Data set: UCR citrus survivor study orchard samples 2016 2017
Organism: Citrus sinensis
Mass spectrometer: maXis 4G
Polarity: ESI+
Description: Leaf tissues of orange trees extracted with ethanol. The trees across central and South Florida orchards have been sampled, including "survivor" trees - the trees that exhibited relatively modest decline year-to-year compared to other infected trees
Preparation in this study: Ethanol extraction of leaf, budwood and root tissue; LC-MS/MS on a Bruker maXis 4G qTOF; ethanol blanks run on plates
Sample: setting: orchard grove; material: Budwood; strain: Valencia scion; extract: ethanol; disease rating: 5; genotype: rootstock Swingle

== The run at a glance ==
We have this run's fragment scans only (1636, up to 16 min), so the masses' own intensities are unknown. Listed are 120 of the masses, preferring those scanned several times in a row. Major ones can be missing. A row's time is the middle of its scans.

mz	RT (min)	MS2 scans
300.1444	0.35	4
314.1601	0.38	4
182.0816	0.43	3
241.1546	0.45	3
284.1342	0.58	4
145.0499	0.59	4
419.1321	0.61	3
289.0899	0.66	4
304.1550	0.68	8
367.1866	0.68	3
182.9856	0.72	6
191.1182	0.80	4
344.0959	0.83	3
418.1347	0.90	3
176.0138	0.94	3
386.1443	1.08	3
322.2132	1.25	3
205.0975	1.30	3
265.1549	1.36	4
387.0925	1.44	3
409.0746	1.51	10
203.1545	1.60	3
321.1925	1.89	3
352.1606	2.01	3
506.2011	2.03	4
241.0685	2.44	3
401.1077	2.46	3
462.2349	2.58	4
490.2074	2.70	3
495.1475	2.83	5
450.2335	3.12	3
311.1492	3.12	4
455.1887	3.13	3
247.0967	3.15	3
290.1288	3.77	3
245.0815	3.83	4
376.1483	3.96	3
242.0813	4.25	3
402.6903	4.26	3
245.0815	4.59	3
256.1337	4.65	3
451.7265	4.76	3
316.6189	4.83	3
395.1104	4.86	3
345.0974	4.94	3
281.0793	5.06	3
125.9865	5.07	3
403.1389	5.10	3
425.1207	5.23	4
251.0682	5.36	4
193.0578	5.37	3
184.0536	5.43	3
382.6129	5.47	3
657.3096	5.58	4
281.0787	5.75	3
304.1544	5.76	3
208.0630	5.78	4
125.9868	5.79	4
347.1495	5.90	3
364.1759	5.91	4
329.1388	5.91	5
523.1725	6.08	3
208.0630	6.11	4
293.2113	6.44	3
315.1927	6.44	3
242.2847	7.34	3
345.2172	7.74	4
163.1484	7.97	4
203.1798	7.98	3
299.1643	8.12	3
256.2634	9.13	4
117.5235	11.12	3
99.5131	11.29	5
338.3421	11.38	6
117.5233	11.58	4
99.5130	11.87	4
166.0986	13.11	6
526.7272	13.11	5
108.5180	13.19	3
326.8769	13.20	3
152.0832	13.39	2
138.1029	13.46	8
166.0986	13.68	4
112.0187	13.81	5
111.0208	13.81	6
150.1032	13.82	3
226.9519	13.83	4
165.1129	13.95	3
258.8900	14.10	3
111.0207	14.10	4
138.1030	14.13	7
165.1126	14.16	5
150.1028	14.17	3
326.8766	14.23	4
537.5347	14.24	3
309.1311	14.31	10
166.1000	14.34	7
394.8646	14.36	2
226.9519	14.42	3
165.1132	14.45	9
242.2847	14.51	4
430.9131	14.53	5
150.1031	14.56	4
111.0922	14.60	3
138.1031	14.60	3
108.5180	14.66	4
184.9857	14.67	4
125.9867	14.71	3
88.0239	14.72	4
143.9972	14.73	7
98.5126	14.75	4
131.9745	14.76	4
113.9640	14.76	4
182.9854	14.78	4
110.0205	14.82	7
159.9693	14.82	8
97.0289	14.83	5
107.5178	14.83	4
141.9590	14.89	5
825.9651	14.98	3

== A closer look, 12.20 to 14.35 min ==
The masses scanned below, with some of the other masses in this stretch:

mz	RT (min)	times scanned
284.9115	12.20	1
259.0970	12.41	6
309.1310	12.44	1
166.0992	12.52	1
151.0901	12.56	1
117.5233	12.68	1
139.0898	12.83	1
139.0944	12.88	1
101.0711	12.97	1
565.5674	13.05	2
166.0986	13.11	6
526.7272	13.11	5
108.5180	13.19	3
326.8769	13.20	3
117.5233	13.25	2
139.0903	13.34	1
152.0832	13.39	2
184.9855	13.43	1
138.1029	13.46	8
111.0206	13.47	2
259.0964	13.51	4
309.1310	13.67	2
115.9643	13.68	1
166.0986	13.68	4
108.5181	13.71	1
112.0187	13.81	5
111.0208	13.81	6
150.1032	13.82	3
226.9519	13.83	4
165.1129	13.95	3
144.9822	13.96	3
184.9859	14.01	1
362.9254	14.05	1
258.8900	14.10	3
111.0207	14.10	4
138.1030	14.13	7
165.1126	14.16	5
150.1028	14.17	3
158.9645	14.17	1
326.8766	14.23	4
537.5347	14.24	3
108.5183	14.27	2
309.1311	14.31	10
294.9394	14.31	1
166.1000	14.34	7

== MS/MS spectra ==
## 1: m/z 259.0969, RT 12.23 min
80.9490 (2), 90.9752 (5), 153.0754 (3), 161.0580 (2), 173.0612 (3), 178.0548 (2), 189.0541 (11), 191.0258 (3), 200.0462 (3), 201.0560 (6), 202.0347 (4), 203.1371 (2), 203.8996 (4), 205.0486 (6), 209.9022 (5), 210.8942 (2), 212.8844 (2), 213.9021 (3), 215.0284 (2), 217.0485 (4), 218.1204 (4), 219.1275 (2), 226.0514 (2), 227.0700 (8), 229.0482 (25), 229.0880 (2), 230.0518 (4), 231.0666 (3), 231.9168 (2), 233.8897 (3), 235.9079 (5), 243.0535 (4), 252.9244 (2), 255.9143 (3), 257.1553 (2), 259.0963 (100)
Ion formula C15H15O4+; adduct and structure open.
Candidates for C15H14O4 [M+H]+, with the chance of each:
  4-methoxy-8,8-dimethylpyrano[2,3-f]chromen-2-one, COc1cc(=O)oc2c3c(ccc12)OC(C)(C)C=C3, p=14%
  Xanthoxyletin, COc1c2c(cc3oc(=O)ccc13)OC(C)(C)C=C2, p=8%
  5-Methoxyseselin, COc1cc2c(c3oc(=O)ccc13)C=CC(C)(C)O2, p=6%
  3-methoxy-8,8-dimethylpyrano[2,3-f]chromen-2-one, COc1cc2ccc3c(c2oc1=O)C=CC(C)(C)O3, p=4%
  none of these, p=68%
Assigned peaks:
  m/z 173.0612 C11H9O2+ loss of C4H6O2
  m/z 189.0541 C11H9O3+ loss of C4H6O
  m/z 201.0560 C12H9O3+ loss of C3H6O
  m/z 205.0486 C11H9O4+ loss of C4H6
  m/z 217.0485 C12H9O4+ loss of C3H6
  m/z 227.0700 C14H11O3+ loss of CH4O
  m/z 229.0482 C13H9O4+ loss of C2H6
  m/z 229.0880 C14H13O3+ loss of CH2O
  m/z 231.0666 C13H11O4+ loss of C2H4
  m/z 259.0963 C15H15O4+ (precursor)

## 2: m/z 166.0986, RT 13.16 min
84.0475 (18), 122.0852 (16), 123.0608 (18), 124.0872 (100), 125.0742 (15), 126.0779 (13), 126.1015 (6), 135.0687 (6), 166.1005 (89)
C8H12N3O+; most likely C8H11N3O as [M+H]+. No structure assigned.
Candidates for C8H11N3O [M+H]+, with the chance of each:
  CC(=O)Nc1cnc(C)nc1C (in silico), p=7%
  N-(2,5-dimethylpyrimidin-4-yl)acetamide, CC(=O)Nc1nc(C)ncc1C (in silico), p=7%
  N-(4,6-dimethylpyrimidin-2-yl)acetamide, CC(=O)Nc1nc(C)cc(C)n1, p=6%
  1-(4,6-dimethyl-1,3,5-triazin-2-yl)propan-2-one, CC(=O)Cc1nc(C)nc(C)n1, p=6%
  N-(2,6-dimethylpyrimidin-4-yl)acetamide, CC(=O)Nc1cc(C)nc(C)n1 (in silico), p=3%
  none of these, p=71%
Assigned peaks:
  m/z 124.0872 C6H10N3+ loss of C2H2O

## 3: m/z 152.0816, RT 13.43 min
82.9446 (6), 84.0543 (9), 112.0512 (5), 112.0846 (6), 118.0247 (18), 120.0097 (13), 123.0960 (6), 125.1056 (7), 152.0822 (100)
Best ion formula, uncertain: C7H10N3O+. A better scan would help confirm this.

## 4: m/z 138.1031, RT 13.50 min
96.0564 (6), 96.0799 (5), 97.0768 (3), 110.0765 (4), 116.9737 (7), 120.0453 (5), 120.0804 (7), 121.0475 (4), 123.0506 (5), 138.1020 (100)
Best ion formula, uncertain: C7H12N3+.

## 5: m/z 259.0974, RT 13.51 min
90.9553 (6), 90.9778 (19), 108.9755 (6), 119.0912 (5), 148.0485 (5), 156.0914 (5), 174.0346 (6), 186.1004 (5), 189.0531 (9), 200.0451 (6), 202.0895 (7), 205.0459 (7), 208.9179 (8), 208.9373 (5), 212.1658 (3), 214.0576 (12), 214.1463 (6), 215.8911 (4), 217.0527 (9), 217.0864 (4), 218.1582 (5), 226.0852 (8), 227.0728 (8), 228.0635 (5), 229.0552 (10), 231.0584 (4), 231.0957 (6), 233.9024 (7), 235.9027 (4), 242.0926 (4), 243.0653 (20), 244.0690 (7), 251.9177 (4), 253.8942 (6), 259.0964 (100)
Ion formula C15H15O4+; adduct and structure open. A better scan would help confirm this.

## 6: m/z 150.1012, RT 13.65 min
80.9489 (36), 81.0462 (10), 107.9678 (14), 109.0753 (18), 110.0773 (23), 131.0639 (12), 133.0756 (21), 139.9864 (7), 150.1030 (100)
Best ion formula, uncertain: C8H12N3+. A better scan would help confirm this.

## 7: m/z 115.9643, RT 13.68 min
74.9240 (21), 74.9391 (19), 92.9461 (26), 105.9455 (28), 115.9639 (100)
Likely inorganic or metal-containing ion. A better scan would help confirm this.

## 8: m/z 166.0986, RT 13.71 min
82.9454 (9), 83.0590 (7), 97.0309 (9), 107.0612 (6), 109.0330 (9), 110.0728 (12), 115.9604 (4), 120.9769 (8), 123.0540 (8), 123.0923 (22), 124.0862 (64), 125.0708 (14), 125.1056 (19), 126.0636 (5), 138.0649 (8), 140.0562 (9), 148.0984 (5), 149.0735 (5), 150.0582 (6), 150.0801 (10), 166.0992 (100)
C8H12N3O+; most likely C8H11N3O as [M+H]+. No structure assigned. A better scan would help confirm this.
Candidates for C8H11N3O [M+H]+, with the chance of each:
  N-(2,5-dimethylpyrimidin-4-yl)acetamide, CC(=O)Nc1nc(C)ncc1C (in silico), p=7%
  CC(=O)Nc1cnc(C)nc1C (in silico), p=3%
  CC(=O)Nc1nc(C)cnc1C (in silico), p=3%
  none of these, p=87%
Assigned peaks:
  m/z 107.0612 C6H7N2+ loss of C2H5NO
  m/z 123.0923 C7H11N2+ loss of HNCO
  m/z 124.0862 C6H10N3+ loss of C2H2O
  m/z 125.0708 C6H9N2O+ loss of C2H3N
  m/z 166.0992 C8H12N3O+ (precursor)

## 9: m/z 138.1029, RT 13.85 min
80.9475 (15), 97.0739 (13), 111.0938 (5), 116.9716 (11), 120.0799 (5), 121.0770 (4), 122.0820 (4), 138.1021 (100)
Ion formula C7H12N3+; adduct and structure open. A better scan would help confirm this.

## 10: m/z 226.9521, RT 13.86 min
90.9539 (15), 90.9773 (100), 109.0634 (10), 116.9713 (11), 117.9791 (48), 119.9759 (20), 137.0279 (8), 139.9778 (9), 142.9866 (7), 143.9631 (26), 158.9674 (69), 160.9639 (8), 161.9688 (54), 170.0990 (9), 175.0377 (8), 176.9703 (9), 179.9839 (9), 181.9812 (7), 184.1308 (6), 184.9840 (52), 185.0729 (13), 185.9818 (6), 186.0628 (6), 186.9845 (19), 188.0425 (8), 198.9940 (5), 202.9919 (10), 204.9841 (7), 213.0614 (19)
Likely salt cluster ion.

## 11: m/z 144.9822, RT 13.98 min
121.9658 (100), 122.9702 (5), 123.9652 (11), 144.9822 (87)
Likely inorganic or metal-containing ion.

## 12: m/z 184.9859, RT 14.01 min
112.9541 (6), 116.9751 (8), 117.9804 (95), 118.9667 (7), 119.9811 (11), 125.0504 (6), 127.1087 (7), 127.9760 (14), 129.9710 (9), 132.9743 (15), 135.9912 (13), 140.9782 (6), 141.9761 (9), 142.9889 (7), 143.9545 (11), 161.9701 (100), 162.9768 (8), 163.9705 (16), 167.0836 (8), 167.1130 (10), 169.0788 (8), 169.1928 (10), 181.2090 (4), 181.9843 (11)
Likely inorganic or metal-containing ion. A better scan would help confirm this.

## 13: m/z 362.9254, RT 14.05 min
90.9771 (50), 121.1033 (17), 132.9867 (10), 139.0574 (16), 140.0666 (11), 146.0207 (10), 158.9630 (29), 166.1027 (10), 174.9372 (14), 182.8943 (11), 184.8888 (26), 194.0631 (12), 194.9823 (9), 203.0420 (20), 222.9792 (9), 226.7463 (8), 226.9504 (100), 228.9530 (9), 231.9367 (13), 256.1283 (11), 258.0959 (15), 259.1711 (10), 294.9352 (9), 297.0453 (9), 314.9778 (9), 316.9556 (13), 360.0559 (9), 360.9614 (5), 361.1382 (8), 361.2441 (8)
Likely salt cluster ion. A better scan would help confirm this.

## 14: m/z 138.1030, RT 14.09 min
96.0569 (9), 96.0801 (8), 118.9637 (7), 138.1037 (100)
C7H12N3+; most likely C7H11N3 as [M+H]+. No structure assigned.
Candidates for C7H11N3 [M+H]+, with the chance of each:
  Isaxonine, CC(C)Nc1ncccn1, p=48%
  5-methyl-4,5,6,7-tetrahydro-2H-benzotriazole, CC1CCc2n[nH]nc2C1, p=6%
  5,6,7,8-tetrahydroimidazo[1,5-a]pyridin-3-amine, Nc1ncc2n1CCCC2, p=5%
  none of these, p=41%
Assigned peaks:
  m/z 96.0569 C4H6N3+ loss of C3H6
  m/z 96.0801 C6H10N+ loss of CH2N2
  m/z 138.1037 C7H12N3+ (precursor)

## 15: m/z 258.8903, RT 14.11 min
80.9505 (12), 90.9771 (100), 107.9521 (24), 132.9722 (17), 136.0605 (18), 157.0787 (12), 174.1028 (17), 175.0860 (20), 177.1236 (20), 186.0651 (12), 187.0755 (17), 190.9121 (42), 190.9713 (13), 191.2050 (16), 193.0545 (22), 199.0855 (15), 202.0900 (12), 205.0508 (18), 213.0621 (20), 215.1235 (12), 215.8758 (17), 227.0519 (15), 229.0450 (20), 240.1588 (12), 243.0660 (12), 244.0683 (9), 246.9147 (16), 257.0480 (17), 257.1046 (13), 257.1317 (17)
Likely salt cluster ion: CH5O4Cl2Na3K+. A better scan would help confirm this.

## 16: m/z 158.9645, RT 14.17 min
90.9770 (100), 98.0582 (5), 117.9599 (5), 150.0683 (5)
Likely salt cluster ion. A better scan would help confirm this.

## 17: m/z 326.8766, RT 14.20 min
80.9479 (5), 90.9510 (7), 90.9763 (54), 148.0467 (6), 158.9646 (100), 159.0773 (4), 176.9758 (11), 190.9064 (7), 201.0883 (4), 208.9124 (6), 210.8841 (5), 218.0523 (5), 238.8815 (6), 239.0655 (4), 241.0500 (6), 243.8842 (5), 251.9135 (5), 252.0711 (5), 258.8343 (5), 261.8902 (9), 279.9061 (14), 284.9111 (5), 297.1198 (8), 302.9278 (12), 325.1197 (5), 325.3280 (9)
Likely salt cluster ion: C2H4O4Cl2F3Na3K+. A better scan would help confirm this.

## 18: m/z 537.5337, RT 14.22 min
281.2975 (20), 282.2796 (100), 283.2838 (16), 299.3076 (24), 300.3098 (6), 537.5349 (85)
Tentatively N-[2-(hexadecanoylamino)ethyl]hexadecanamide, CCCCCCCCCCCCCCCC(=O)NCCNC(=O)CCCCCCCCCCCCCCC or a related isomer (C34H68N2O2, [M+H]+). Likely class: Fatty Acyls.
Assigned peaks:
  m/z 281.2975 C18H37N2+
  m/z 282.2796 C18H36NO+
  m/z 299.3076 C18H39N2O+
  m/z 537.5349 C34H69N2O2+ (precursor)

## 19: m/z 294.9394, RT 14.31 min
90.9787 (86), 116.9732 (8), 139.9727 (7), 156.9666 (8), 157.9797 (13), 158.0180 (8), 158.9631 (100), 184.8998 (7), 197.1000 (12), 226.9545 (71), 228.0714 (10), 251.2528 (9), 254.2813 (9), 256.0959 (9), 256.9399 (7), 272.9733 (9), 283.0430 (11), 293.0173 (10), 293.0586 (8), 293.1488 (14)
Likely salt cluster ion.

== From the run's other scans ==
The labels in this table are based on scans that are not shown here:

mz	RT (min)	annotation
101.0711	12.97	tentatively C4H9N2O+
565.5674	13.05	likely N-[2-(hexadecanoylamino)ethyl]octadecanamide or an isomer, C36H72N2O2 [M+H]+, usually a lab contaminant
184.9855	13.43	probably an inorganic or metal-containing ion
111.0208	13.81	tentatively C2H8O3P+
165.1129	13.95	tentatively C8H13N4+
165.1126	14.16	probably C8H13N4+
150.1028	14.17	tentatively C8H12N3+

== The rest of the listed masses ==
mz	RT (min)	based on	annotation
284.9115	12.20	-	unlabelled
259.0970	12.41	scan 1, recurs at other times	C15H15O4+ (perhaps background, or a peak's tail)
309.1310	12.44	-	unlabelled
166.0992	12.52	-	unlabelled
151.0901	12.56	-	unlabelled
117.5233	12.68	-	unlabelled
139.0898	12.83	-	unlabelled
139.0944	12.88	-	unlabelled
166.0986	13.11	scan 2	probably C8H11N3O [M+H]+
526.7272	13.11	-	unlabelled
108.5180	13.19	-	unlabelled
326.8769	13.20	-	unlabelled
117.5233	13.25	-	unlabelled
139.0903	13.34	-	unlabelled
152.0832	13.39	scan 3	tentatively C7H10N3O+
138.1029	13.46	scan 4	tentatively C7H12N3+
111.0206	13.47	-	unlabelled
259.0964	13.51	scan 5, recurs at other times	probably C15H15O4+ (perhaps background, or a peak's tail)
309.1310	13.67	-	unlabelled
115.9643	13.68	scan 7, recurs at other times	probably an inorganic or metal-containing ion (perhaps background, or a peak's tail)
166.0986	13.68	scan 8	probably C8H11N3O [M+H]+
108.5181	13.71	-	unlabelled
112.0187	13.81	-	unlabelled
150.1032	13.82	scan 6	tentatively C8H12N3+
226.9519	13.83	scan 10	probably a salt cluster ion
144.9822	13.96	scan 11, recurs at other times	probably an inorganic or metal-containing ion (perhaps background, or a peak's tail)
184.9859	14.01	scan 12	probably an inorganic or metal-containing ion
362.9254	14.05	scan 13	probably a salt cluster ion
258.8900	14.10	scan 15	probably a salt cluster ion
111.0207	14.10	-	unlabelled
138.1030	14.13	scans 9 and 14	probably C7H11N3 [M+H]+
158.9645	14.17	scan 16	probably a salt cluster ion
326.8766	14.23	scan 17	probably a salt cluster ion
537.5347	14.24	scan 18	tentatively N-[2-(hexadecanoylamino)ethyl]hexadecanamide or an isomer, C34H68N2O2 [M+H]+, usually a lab contaminant
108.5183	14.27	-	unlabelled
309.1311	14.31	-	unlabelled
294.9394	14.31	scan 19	probably a salt cluster ion
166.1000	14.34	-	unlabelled